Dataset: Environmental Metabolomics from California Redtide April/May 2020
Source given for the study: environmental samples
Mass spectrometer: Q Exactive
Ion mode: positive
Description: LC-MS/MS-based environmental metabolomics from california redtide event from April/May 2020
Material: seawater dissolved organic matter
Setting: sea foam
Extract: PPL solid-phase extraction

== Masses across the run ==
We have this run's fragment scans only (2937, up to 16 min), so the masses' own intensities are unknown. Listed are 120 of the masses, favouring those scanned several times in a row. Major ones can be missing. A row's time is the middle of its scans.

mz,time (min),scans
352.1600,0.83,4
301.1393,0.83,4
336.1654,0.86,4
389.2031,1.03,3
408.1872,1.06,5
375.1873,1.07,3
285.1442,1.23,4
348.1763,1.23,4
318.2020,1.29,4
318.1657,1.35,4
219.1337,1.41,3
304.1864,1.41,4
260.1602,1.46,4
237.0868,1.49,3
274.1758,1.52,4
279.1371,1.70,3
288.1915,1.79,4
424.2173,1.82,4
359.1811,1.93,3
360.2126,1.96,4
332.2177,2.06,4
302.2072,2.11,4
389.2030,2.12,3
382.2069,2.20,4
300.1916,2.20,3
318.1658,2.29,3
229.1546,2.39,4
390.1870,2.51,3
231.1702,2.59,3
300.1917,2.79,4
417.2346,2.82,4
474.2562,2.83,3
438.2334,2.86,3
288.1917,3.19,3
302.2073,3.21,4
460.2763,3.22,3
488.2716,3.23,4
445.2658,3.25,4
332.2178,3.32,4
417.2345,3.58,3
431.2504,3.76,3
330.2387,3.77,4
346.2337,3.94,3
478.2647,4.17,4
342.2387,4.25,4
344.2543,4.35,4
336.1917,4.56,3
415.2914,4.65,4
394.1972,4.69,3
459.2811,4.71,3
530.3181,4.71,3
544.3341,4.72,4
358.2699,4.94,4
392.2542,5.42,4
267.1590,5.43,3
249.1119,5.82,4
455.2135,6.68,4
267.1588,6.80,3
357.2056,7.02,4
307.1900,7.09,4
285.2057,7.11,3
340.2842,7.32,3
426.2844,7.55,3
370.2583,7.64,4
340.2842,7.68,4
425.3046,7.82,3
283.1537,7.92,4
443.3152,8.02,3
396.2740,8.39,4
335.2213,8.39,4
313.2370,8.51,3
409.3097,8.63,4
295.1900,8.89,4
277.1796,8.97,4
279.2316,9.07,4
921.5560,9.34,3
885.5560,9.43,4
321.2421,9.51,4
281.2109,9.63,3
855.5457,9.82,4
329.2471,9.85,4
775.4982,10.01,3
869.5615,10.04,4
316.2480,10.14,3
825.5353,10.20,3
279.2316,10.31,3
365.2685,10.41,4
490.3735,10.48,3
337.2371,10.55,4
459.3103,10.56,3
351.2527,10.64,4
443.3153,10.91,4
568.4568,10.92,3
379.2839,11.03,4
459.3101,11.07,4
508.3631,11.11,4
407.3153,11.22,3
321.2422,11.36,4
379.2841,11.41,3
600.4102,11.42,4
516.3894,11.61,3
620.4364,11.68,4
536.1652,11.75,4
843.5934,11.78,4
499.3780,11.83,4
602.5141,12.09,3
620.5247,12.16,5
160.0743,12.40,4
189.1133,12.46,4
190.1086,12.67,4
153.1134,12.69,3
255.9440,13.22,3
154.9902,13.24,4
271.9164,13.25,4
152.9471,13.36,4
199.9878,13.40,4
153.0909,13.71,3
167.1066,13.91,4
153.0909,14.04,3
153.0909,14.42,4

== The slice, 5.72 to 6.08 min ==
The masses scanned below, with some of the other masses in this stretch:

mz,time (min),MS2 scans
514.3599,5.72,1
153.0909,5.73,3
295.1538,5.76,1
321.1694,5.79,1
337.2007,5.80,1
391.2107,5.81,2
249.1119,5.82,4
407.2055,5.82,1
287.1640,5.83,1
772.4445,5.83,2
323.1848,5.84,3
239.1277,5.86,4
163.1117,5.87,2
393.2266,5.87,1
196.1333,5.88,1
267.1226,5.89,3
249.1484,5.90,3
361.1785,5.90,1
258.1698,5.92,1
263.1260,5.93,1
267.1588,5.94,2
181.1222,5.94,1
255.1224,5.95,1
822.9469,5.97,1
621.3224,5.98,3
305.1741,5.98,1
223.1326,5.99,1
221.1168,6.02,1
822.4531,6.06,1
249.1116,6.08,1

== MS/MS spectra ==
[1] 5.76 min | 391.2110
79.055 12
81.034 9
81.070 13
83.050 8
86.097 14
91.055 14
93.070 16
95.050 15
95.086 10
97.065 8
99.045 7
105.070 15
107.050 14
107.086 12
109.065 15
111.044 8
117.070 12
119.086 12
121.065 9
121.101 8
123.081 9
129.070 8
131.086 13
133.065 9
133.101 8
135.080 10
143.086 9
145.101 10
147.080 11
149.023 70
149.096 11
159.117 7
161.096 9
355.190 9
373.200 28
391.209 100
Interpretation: Losses from the precursor: 2 H2O to 355.190. Small ions: 159.117 C12H15+, 149.096 C10H13O+, 143.086 C11H11+, 135.080 C9H11O+, 129.070 C10H9+, 121.065 C8H9O+, 119.086 C9H11+, 117.070 C9H9+, 111.044 C6H7O2+, 109.065 C7H9O+, 107.086 C8H11+, 107.050 C7H7O+, 105.070 C8H9+, 99.045 C5H7O2+, 97.065 C6H9O+, 95.086 C7H11+, 95.050 C6H7O+, 93.070 C7H9+, 91.055 C7H7+, 86.097 C5H12N+, 83.050 C5H7O+. Possible markers: 91.055 (benzyl or tropylium), 86.097 (leucine or isoleucine immonium). Formula: undetermined. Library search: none.

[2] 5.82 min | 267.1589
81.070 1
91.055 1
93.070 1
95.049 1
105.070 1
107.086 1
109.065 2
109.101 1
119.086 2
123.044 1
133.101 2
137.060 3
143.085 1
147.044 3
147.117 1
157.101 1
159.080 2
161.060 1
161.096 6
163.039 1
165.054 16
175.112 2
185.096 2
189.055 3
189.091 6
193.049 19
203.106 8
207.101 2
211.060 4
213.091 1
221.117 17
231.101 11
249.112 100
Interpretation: Ion formula C15H23O4+; adduct and structure open. This scan alone may not settle the call. Some main peaks are unassigned, so the spectrum may be mixed.

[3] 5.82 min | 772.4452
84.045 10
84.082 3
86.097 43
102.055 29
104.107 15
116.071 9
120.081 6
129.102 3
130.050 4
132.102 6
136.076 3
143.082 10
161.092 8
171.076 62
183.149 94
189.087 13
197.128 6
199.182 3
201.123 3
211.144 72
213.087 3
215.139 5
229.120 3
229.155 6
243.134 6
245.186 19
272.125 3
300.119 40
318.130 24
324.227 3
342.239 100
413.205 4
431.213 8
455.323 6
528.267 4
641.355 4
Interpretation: Small ions: 171.076 C7H11N2O3+, 161.092 C6H13N2O3+, 143.082 C6H11N2O2+, 132.102 C6H14NO2+, 120.081 C8H10N+, 116.071 C5H10NO2+, 104.107 C5H14NO+, 102.055 C4H8NO2+, 86.097 C5H12N+, 84.045 C4H6NO+. Possible markers: 104.107 (choline), 86.097 (leucine or isoleucine immonium). Formula: undetermined. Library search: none.

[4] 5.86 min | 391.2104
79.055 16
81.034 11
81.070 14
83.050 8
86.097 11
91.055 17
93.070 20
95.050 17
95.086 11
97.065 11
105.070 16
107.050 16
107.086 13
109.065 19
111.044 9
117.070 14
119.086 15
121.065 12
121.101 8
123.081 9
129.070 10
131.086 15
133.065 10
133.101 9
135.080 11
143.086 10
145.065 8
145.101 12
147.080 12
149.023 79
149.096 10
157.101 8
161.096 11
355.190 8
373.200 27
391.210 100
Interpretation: Losses from the precursor: H2O to 373.200, 2 H2O to 355.190. Small ions: 157.101 C12H13+, 149.096 C10H13O+, 143.086 C11H11+, 135.080 C9H11O+, 129.070 C10H9+, 121.065 C8H9O+, 119.086 C9H11+, 117.070 C9H9+, 111.044 C6H7O2+, 109.065 C7H9O+, 107.086 C8H11+, 107.050 C7H7O+, 105.070 C8H9+, 97.065 C6H9O+, 95.086 C7H11+, 95.050 C6H7O+, 93.070 C7H9+, 91.055 C7H7+, 86.097 C5H12N+, 83.050 C5H7O+, 81.070 C6H9+. Possible markers: 91.055 (benzyl or tropylium). Formula: undetermined. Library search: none.

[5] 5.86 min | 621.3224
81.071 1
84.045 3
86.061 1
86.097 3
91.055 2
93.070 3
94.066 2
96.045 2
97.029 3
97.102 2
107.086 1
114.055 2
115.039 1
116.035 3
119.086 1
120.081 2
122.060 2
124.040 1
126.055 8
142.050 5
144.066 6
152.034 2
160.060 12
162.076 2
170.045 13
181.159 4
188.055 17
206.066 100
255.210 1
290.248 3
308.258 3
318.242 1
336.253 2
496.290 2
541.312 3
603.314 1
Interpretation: Small ions: 170.045 C7H8NO4+, 160.060 C6H10NO4+, 144.066 C6H10NO3+, 142.050 C6H8NO3+, 126.055 C6H8NO2+. Formula: undetermined. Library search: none.

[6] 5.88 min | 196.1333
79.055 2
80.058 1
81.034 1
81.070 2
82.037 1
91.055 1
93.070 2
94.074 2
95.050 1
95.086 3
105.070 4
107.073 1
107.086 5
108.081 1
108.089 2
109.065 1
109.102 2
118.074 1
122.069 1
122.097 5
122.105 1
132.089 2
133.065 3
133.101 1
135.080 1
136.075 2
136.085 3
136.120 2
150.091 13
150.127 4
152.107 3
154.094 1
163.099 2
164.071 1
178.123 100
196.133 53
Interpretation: Ion formula C11H18NO2+; adduct and structure open. Estimated probability 1.00.
Assigned peaks:
  105.070 C8H9+ loss of C3H9NO2
  107.086 C8H11+ loss of C3H7NO2
  122.097 C8H12N+ loss of C3H6O2
  150.091 C9H12NO+ loss of C2H6O
  150.127 C10H16N+ loss of CH2O2
  178.123 C11H16NO+ loss of H2O
  196.133 precursor

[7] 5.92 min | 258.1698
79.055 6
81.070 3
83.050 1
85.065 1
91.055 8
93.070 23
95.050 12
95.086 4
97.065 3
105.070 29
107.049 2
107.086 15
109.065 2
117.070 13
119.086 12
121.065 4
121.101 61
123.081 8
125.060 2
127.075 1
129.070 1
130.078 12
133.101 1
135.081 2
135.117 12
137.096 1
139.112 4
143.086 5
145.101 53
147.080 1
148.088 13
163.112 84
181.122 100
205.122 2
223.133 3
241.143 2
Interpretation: Ion formula C13H24NO4+; adduct and structure open. Estimated probability 1.00.
Assigned peaks:
  79.055 C6H7+ loss of C7H17NO4
  91.055 C7H7+
  93.070 C7H9+ loss of C6H15NO4
  95.050 C6H7O+ loss of C7H17NO3
  95.086 C7H11+ loss of C6H13NO4
  105.070 C8H9+
  107.086 C8H11+ loss of C5H13NO4
  117.070 C9H9+
  119.086 C9H11+
  121.065 C8H9O+
  130.078 C10H10+•
  135.117 C10H15+ loss of C3H9NO4
  143.086 C11H11+
  148.088 C10H12O+•
  163.112 C11H15O+
  181.122 C11H17O2+ loss of C2H7NO2

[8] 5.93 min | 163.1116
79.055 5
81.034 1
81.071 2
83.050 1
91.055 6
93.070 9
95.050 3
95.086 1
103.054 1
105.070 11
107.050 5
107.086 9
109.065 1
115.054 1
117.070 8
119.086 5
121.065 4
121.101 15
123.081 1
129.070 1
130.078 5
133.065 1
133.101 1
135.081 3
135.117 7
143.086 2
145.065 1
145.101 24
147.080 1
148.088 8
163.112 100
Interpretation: Ion formula C11H15O+; adduct and structure open. Estimated probability 1.00.
Assigned peaks:
  79.055 C6H7+ loss of C5H8O
  81.071 C6H9+ loss of C5H6O
  91.055 C7H7+ loss of C4H8O
  93.070 C7H9+ loss of C4H6O
  95.050 C6H7O+ loss of C5H8
  95.086 C7H11+ loss of C4H4O
  105.070 C8H9+ loss of C3H6O
  107.050 C7H7O+ loss of C4H8
  107.086 C8H11+ loss of C3H4O
  115.054 C9H7+
  117.070 C9H9+ loss of C2H6O
  119.086 C9H11+ loss of C2H4O
  121.065 C8H9O+ loss of C3H6
  130.078 C10H10+•
  135.081 C9H11O+ loss of C2H4
  135.117 C10H15+ loss of CO
  148.088 C10H12O+•
  163.112 precursor

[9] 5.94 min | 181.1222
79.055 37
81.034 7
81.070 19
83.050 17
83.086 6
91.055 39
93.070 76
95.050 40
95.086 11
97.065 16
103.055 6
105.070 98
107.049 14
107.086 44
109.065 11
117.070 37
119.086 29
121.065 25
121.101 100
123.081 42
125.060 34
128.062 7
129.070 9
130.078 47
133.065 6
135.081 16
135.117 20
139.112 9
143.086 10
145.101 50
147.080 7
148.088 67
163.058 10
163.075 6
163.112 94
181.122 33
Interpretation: Ion formula C11H17O2+; adduct and structure open. Estimated probability 1.00.
Assigned peaks:
  79.055 C6H7+ loss of C5H10O2
  81.034 C5H5O+ loss of C6H12O
  81.070 C6H9+ loss of C5H8O2
  83.050 C5H7O+ loss of C6H10O
  83.086 C6H11+ loss of C5H6O2
  91.055 C7H7+ loss of C4H10O2
  93.070 C7H9+ loss of C4H8O2
  95.050 C6H7O+ loss of C5H10O
  95.086 C7H11+ loss of C4H6O2
  97.065 C6H9O+ loss of C5H8O
  103.055 C8H7+
  105.070 C8H9+ loss of C3H8O2
  107.049 C7H7O+ loss of C4H10O
  107.086 C8H11+ loss of C3H6O2
  109.065 C7H9O+ loss of C4H8O
  117.070 C9H9+
  119.086 C9H11+ loss of C2H6O2
  121.065 C8H9O+ loss of C3H8O
  125.060 C7H9O2+ loss of C4H8
  129.070 C10H9+
  130.078 C10H10+•
  133.065 C9H9O+
  135.081 C9H11O+ loss of C2H6O
  135.117 C10H15+ loss of CH2O2
  139.112 C9H15O+ loss of C2H2O
  147.080 C10H11O+
  148.088 C10H12O+•
  163.112 C11H15O+ loss of H2O
  181.122 precursor

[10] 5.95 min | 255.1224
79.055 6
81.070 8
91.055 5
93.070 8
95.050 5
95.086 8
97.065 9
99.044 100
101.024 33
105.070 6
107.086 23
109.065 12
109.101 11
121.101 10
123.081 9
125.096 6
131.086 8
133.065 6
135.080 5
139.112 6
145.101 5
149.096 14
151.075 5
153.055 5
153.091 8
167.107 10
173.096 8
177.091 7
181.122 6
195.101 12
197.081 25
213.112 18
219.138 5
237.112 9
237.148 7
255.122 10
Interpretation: Ion C13H19O5+, likely [M+H]+ of C13H18O5; structure open. Estimated probability 0.85.
Assigned peaks:
  79.055 C6H7+ loss of C7H12O5
  81.070 C6H9+ loss of C7H10O5
  91.055 C7H7+ loss of C6H12O5
  93.070 C7H9+ loss of C6H10O5
  95.050 C6H7O+ loss of C7H12O4
  95.086 C7H11+ loss of C6H8O5
  97.065 C6H9O+ loss of C7H10O4
  99.044 C5H7O2+ loss of C8H12O3
  101.024 C4H5O3+ loss of C9H14O2
  105.070 C8H9+ loss of C5H10O5
  107.086 C8H11+ loss of C5H8O5
  109.065 C7H9O+ loss of C6H10O4
  109.101 C8H13+ loss of C5H6O5
  125.096 C8H13O+ loss of C5H6O4
  133.065 C9H9O+ loss of C4H10O4
  135.080 C9H11O+ loss of C4H8O4
  139.112 C9H15O+ loss of C4H4O4
  149.096 C10H13O+ loss of C3H6O4
  151.075 C9H11O2+ loss of C4H8O3
  153.055 C8H9O3+ loss of C5H10O2
  153.091 C9H13O2+ loss of C4H6O3
  167.107 C10H15O2+ loss of C3H4O3
  173.096 C12H13O+
  177.091 C11H13O2+ loss of C2H6O3
  181.122 C11H17O2+ loss of C2H2O3
  195.101 C11H15O3+ loss of C2H4O2
  197.081 C10H13O4+ loss of C3H6O
  213.112 C11H17O4+ loss of C2H2O
  237.112 C13H17O4+ loss of H2O
  255.122 precursor

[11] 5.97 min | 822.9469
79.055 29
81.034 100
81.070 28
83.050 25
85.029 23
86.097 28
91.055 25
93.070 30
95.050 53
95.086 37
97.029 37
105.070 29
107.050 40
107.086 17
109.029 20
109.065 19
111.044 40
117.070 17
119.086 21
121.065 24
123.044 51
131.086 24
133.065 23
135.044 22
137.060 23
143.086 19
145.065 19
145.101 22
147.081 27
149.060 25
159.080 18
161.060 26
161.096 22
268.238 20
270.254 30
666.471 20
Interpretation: Small ions: 159.080 C11H11O+, 143.086 C11H11+, 137.060 C8H9O2+, 123.044 C7H7O2+, 121.065 C8H9O+, 119.086 C9H11+, 117.070 C9H9+, 111.044 C6H7O2+, 109.065 C7H9O+, 109.029 C6H5O2+, 107.086 C8H11+, 107.050 C7H7O+, 105.070 C8H9+, 97.029 C5H5O2+, 95.086 C7H11+, 95.050 C6H7O+, 93.070 C7H9+, 91.055 C7H7+, 86.097 C5H12N+, 85.029 C4H5O2+. Possible markers: 91.055 (benzyl or tropylium), 86.097 (leucine or isoleucine immonium). Formula: undetermined. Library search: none.

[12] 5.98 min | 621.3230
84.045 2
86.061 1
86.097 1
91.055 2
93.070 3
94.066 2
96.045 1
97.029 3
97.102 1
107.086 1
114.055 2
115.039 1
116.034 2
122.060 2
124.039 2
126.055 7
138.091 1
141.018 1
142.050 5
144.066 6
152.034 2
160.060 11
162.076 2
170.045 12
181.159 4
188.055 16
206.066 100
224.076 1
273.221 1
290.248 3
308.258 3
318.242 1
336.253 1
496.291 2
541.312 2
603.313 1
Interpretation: Small ions: 170.045 C7H8NO4+, 160.060 C6H10NO4+, 144.066 C6H10NO3+, 126.055 C6H8NO2+. Formula: undetermined. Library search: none.

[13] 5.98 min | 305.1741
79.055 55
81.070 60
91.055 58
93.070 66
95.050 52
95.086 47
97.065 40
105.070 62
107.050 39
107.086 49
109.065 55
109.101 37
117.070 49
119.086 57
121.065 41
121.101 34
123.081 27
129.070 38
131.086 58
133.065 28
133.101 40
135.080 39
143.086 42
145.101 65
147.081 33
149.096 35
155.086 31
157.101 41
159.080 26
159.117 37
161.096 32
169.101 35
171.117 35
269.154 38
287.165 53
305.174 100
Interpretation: Ion formula C18H25O4+; adduct and structure open. Estimated probability 1.00.
Assigned peaks:
  79.055 C6H7+
  81.070 C6H9+
  91.055 C7H7+
  93.070 C7H9+
  95.050 C6H7O+
  95.086 C7H11+
  97.065 C6H9O+
  105.070 C8H9+
  107.050 C7H7O+ loss of C11H18O3
  107.086 C8H11+ loss of C10H14O4
  109.065 C7H9O+ loss of C11H16O3
  109.101 C8H13+ loss of C10H12O4
  117.070 C9H9+ loss of C9H16O4
  119.086 C9H11+ loss of C9H14O4
  121.065 C8H9O+ loss of C10H16O3
  129.070 C10H9+ loss of C8H16O4
  133.065 C9H9O+ loss of C9H16O3
  135.080 C9H11O+ loss of C9H14O3
  143.086 C11H11+ loss of C7H14O4
  147.081 C10H11O+ loss of C8H14O3
  149.096 C10H13O+ loss of C8H12O3
  155.086 C12H11+ loss of C6H14O4
  157.101 C12H13+ loss of C6H12O4
  159.080 C11H11O+ loss of C7H14O3
  159.117 C12H15+ loss of C6H10O4
  161.096 C11H13O+ loss of C7H12O3
  169.101 C13H13+ loss of C5H12O4
  171.117 C13H15+ loss of C5H10O4
  269.154 C18H21O2+ loss of 2 H2O
  287.165 C18H23O3+ loss of H2O
  305.174 precursor

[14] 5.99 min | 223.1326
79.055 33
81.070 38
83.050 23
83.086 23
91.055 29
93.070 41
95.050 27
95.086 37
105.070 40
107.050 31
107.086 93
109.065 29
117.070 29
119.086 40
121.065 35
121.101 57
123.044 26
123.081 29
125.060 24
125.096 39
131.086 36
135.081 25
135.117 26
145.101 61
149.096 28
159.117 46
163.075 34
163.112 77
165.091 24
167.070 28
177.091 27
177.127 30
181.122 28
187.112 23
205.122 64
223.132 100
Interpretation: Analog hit: Eremofortin B | C=C(C)C1CC2(C)C(=CC1=O)C1OC1C(O)C2C | [M+H]+ | delta -26.0157 | -C2H2. Formula C13H18O3, [M+H]+. The scaffold is a hypothesis.
Assigned peaks:
  79.055 C6H7+ loss of C7H12O3
  81.070 C6H9+ loss of C7H10O3
  83.050 C5H7O+ loss of C8H12O2
  93.070 C7H9+ loss of C6H10O3
  95.050 C6H7O+ loss of C7H12O2
  95.086 C7H11+ loss of C6H8O3
  105.070 C8H9+ loss of C5H10O3
  107.086 C8H11+ loss of C5H8O3
  109.065 C7H9O+ loss of C6H10O2
  117.070 C9H9+ loss of C4H10O3
  119.086 C9H11+ loss of C4H8O3
  121.065 C8H9O+ loss of C5H10O2
  125.060 C7H9O2+ loss of C6H10O
  125.096 C8H13O+ loss of C5H6O2
  135.081 C9H11O+ loss of C4H8O2
  135.117 C10H15+ loss of C3H4O3
  149.096 C10H13O+ loss of C3H6O2
  159.117 C12H15+ loss of CH2O2 + H2O
  163.075 C10H11O2+ loss of C3H8O
  163.112 C11H15O+ loss of C2H4O2
  165.091 C10H13O2+ loss of C3H6O
  167.070 C9H11O3+ loss of C4H8
  177.127 C12H17O+ loss of CH2O2
  187.112 C13H15O+ loss of 2 H2O
  205.122 C13H17O2+ loss of H2O
  223.132 precursor

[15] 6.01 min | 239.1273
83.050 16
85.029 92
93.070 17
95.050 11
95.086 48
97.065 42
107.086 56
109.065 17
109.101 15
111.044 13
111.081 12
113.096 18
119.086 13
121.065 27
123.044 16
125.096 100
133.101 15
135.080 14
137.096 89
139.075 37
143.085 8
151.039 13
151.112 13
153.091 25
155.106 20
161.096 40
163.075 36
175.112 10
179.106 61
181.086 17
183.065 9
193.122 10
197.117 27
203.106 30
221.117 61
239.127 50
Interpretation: Ion C13H19O4+, likely [M+H]+ of C13H18O4; structure open. Estimated probability 0.96.
Assigned peaks:
  83.050 C5H7O+ loss of C8H12O3
  85.029 C4H5O2+ loss of C9H14O2
  93.070 C7H9+ loss of C6H10O4
  95.050 C6H7O+ loss of C7H12O3
  95.086 C7H11+ loss of C6H8O4
  97.065 C6H9O+ loss of C7H10O3
  107.086 C8H11+ loss of C5H8O4
  109.065 C7H9O+ loss of C6H10O3
  109.101 C8H13+ loss of C5H6O4
  111.044 C6H7O2+ loss of C7H12O2
  111.081 C7H11O+ loss of C6H8O3
  113.096 C7H13O+ loss of C6H6O3
  119.086 C9H11+ loss of C4H8O4
  121.065 C8H9O+ loss of C5H10O3
  123.044 C7H7O2+ loss of C6H12O2
  125.096 C8H13O+ loss of C5H6O3
  135.080 C9H11O+ loss of C4H8O3
  137.096 C9H13O+ loss of C4H6O3
  139.075 C8H11O2+ loss of C5H8O2
  143.085 C11H11+
  151.039 C8H7O3+ loss of C5H12O
  151.112 C10H15O+ loss of C3H4O3
  153.091 C9H13O2+ loss of C4H6O2
  155.106 C9H15O2+ loss of C4H4O2
  161.096 C11H13O+ loss of C2H6O3
  163.075 C10H11O2+ loss of C3H8O2
  175.112 C12H15O+ loss of CH2O2 + H2O
  179.106 C11H15O2+ loss of C2H4O2
  181.086 C10H13O3+ loss of C3H6O
  183.065 C9H11O4+ loss of C4H8
  193.122 C12H17O2+ loss of CH2O2
  197.117 C11H17O3+ loss of C2H2O
  203.106 C13H15O2+ loss of 2 H2O
  221.117 C13H17O3+ loss of H2O
  239.127 precursor

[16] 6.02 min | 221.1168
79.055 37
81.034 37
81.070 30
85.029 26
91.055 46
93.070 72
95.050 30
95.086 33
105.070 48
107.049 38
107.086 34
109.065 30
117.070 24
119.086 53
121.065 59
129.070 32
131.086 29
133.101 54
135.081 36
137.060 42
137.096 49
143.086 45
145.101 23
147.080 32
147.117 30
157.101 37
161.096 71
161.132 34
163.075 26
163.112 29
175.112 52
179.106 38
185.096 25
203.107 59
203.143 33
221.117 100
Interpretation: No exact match. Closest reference: Eremofortin B, C=C(C)C1CC2(C)C(=CC1=O)C1OC1C(O)C2C ([M+H]+ 249.1485), shifted by -28.0313 (-C2H4). So [M+H]+ of C13H16O3. The formula is firmer than the structure.
Assigned peaks:
  79.055 C6H7+ loss of C7H10O3
  81.034 C5H5O+ loss of C8H12O2
  81.070 C6H9+ loss of C7H8O3
  91.055 C7H7+ loss of C6H10O3
  93.070 C7H9+ loss of C6H8O3
  95.050 C6H7O+ loss of C7H10O2
  95.086 C7H11+ loss of C6H6O3
  105.070 C8H9+ loss of C5H8O3
  107.049 C7H7O+ loss of C6H10O2
  107.086 C8H11+ loss of C5H6O3
  109.065 C7H9O+ loss of C6H8O2
  117.070 C9H9+ loss of C4H8O3
  119.086 C9H11+ loss of C4H6O3
  121.065 C8H9O+ loss of C5H8O2
  129.070 C10H9+ loss of C3H8O3
  135.081 C9H11O+ loss of C4H6O2
  137.060 C8H9O2+ loss of C5H8O
  137.096 C9H13O+ loss of C4H4O2
  143.086 C11H11+ loss of C2H6O3
  147.080 C10H11O+ loss of C3H6O2
  147.117 C11H15+ loss of C2H2O3
  157.101 C12H13+ loss of CH2O2 + H2O
  161.096 C11H13O+ loss of C2H4O2
  163.075 C10H11O2+ loss of C3H6O
  163.112 C11H15O+ loss of C2H2O2
  175.112 C12H15O+ loss of CH2O2
  179.106 C11H15O2+ loss of C2H2O
  221.117 precursor

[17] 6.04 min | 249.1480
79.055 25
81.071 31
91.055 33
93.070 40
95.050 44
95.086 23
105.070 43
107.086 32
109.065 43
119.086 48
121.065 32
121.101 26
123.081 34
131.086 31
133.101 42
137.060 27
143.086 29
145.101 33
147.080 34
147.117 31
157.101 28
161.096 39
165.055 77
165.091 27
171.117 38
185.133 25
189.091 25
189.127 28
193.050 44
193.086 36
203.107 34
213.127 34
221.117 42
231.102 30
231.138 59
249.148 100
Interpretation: Ion formula C15H21O3+; adduct and structure open. Estimated probability 1.00.
Assigned peaks:
  79.055 C6H7+ loss of C9H14O3
  81.071 C6H9+ loss of C9H12O3
  91.055 C7H7+ loss of C8H14O3
  93.070 C7H9+ loss of C8H12O3
  95.050 C6H7O+ loss of C9H14O2
  95.086 C7H11+ loss of C8H10O3
  105.070 C8H9+ loss of C7H12O3
  107.086 C8H11+ loss of C7H10O3
  109.065 C7H9O+ loss of C8H12O2
  119.086 C9H11+ loss of C6H10O3
  121.065 C8H9O+ loss of C7H12O2
  137.060 C8H9O2+ loss of C7H12O
  143.086 C11H11+ loss of C4H10O3
  147.080 C10H11O+ loss of C5H10O2
  147.117 C11H15+ loss of C4H6O3
  157.101 C12H13+ loss of C3H8O3
  161.096 C11H13O+ loss of C4H8O2
  165.055 C9H9O3+ loss of C6H12
  165.091 C10H13O2+ loss of C5H8O
  171.117 C13H15+ loss of C2H6O3
  185.133 C14H17+ loss of CH2O2 + H2O
  189.091 C12H13O2+ loss of C3H8O
  189.127 C13H17O+ loss of C2H4O2
  193.086 C11H13O3+ loss of C4H8
  203.107 C13H15O2+ loss of C2H6O
  213.127 C15H17O+ loss of 2 H2O
  221.117 C13H17O3+ loss of C2H4
  231.138 C15H19O2+ loss of H2O
  249.148 precursor

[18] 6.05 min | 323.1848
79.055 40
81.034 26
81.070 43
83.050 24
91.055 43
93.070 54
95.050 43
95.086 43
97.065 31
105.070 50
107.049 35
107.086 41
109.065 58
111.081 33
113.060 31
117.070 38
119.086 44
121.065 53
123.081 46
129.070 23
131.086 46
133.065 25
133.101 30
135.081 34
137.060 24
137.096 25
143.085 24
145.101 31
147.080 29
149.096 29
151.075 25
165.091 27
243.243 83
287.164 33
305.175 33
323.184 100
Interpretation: Best ion formula, uncertain: C18H27O5+. Estimated probability 0.76.
Assigned peaks:
  79.055 C6H7+
  81.034 C5H5O+
  81.070 C6H9+
  83.050 C5H7O+
  91.055 C7H7+
  93.070 C7H9+
  95.050 C6H7O+
  95.086 C7H11+
  97.065 C6H9O+
  105.070 C8H9+
  107.049 C7H7O+
  107.086 C8H11+
  109.065 C7H9O+
  111.081 C7H11O+
  113.060 C6H9O2+
  117.070 C9H9+
  119.086 C9H11+
  121.065 C8H9O+
  129.070 C10H9+ loss of C8H18O5
  133.065 C9H9O+ loss of C9H18O4
  135.081 C9H11O+ loss of C9H16O4
  137.060 C8H9O2+ loss of C10H18O3
  137.096 C9H13O+ loss of C9H14O4
  143.085 C11H11+ loss of C7H16O5
  147.080 C10H11O+ loss of C8H16O4
  149.096 C10H13O+ loss of C8H14O4
  151.075 C9H11O2+ loss of C9H16O3
  165.091 C10H13O2+ loss of C8H14O3
  287.164 C18H23O3+ loss of 2 H2O
  305.175 C18H25O4+ loss of H2O
  323.184 precursor

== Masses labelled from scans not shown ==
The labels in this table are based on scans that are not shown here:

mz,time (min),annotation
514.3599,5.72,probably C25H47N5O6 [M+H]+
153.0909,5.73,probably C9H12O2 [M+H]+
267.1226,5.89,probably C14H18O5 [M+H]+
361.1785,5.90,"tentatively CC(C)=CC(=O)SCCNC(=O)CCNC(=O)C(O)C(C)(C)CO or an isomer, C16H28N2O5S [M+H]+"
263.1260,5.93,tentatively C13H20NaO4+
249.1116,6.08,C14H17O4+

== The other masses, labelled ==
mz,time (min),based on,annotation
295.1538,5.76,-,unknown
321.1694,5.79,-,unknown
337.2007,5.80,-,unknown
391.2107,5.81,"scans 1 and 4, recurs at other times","unknown (perhaps background, or a peak's tail)"
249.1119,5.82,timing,probably [M+H-H2O]+ of the molecule that gives 267.1226 (C14H18O5)
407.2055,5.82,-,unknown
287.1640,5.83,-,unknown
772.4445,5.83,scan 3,unknown
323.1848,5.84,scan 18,tentatively C18H27O5+
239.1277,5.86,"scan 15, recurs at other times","probably C13H18O4 [M+H]+ (perhaps background, or a peak's tail)"
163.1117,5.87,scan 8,C11H15O+
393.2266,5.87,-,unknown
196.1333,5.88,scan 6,C11H18NO2+
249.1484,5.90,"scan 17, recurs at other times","C15H21O3+ (perhaps background, or a peak's tail)"
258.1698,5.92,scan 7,C13H24NO4+
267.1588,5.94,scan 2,probably C15H23O4+ (the spectrum may be mixed)
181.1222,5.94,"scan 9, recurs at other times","C11H17O2+ (perhaps background, or a peak's tail)"
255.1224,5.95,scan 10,probably C13H18O5 [M+H]+
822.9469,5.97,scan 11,unknown
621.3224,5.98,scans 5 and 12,unknown
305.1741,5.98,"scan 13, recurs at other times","C18H25O4+ (perhaps background, or a peak's tail)"
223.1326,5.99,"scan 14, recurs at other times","probably C13H18O3 [M+H]+ (perhaps background, or a peak's tail)"
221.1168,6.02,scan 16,probably C13H16O3 [M+H]+
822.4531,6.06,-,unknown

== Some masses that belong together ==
- At 5.89 min, 2 masses probably come from one molecule, C14H18O5: 267.1226 [M+H]+ and 249.1119 [M+H-H2O]+.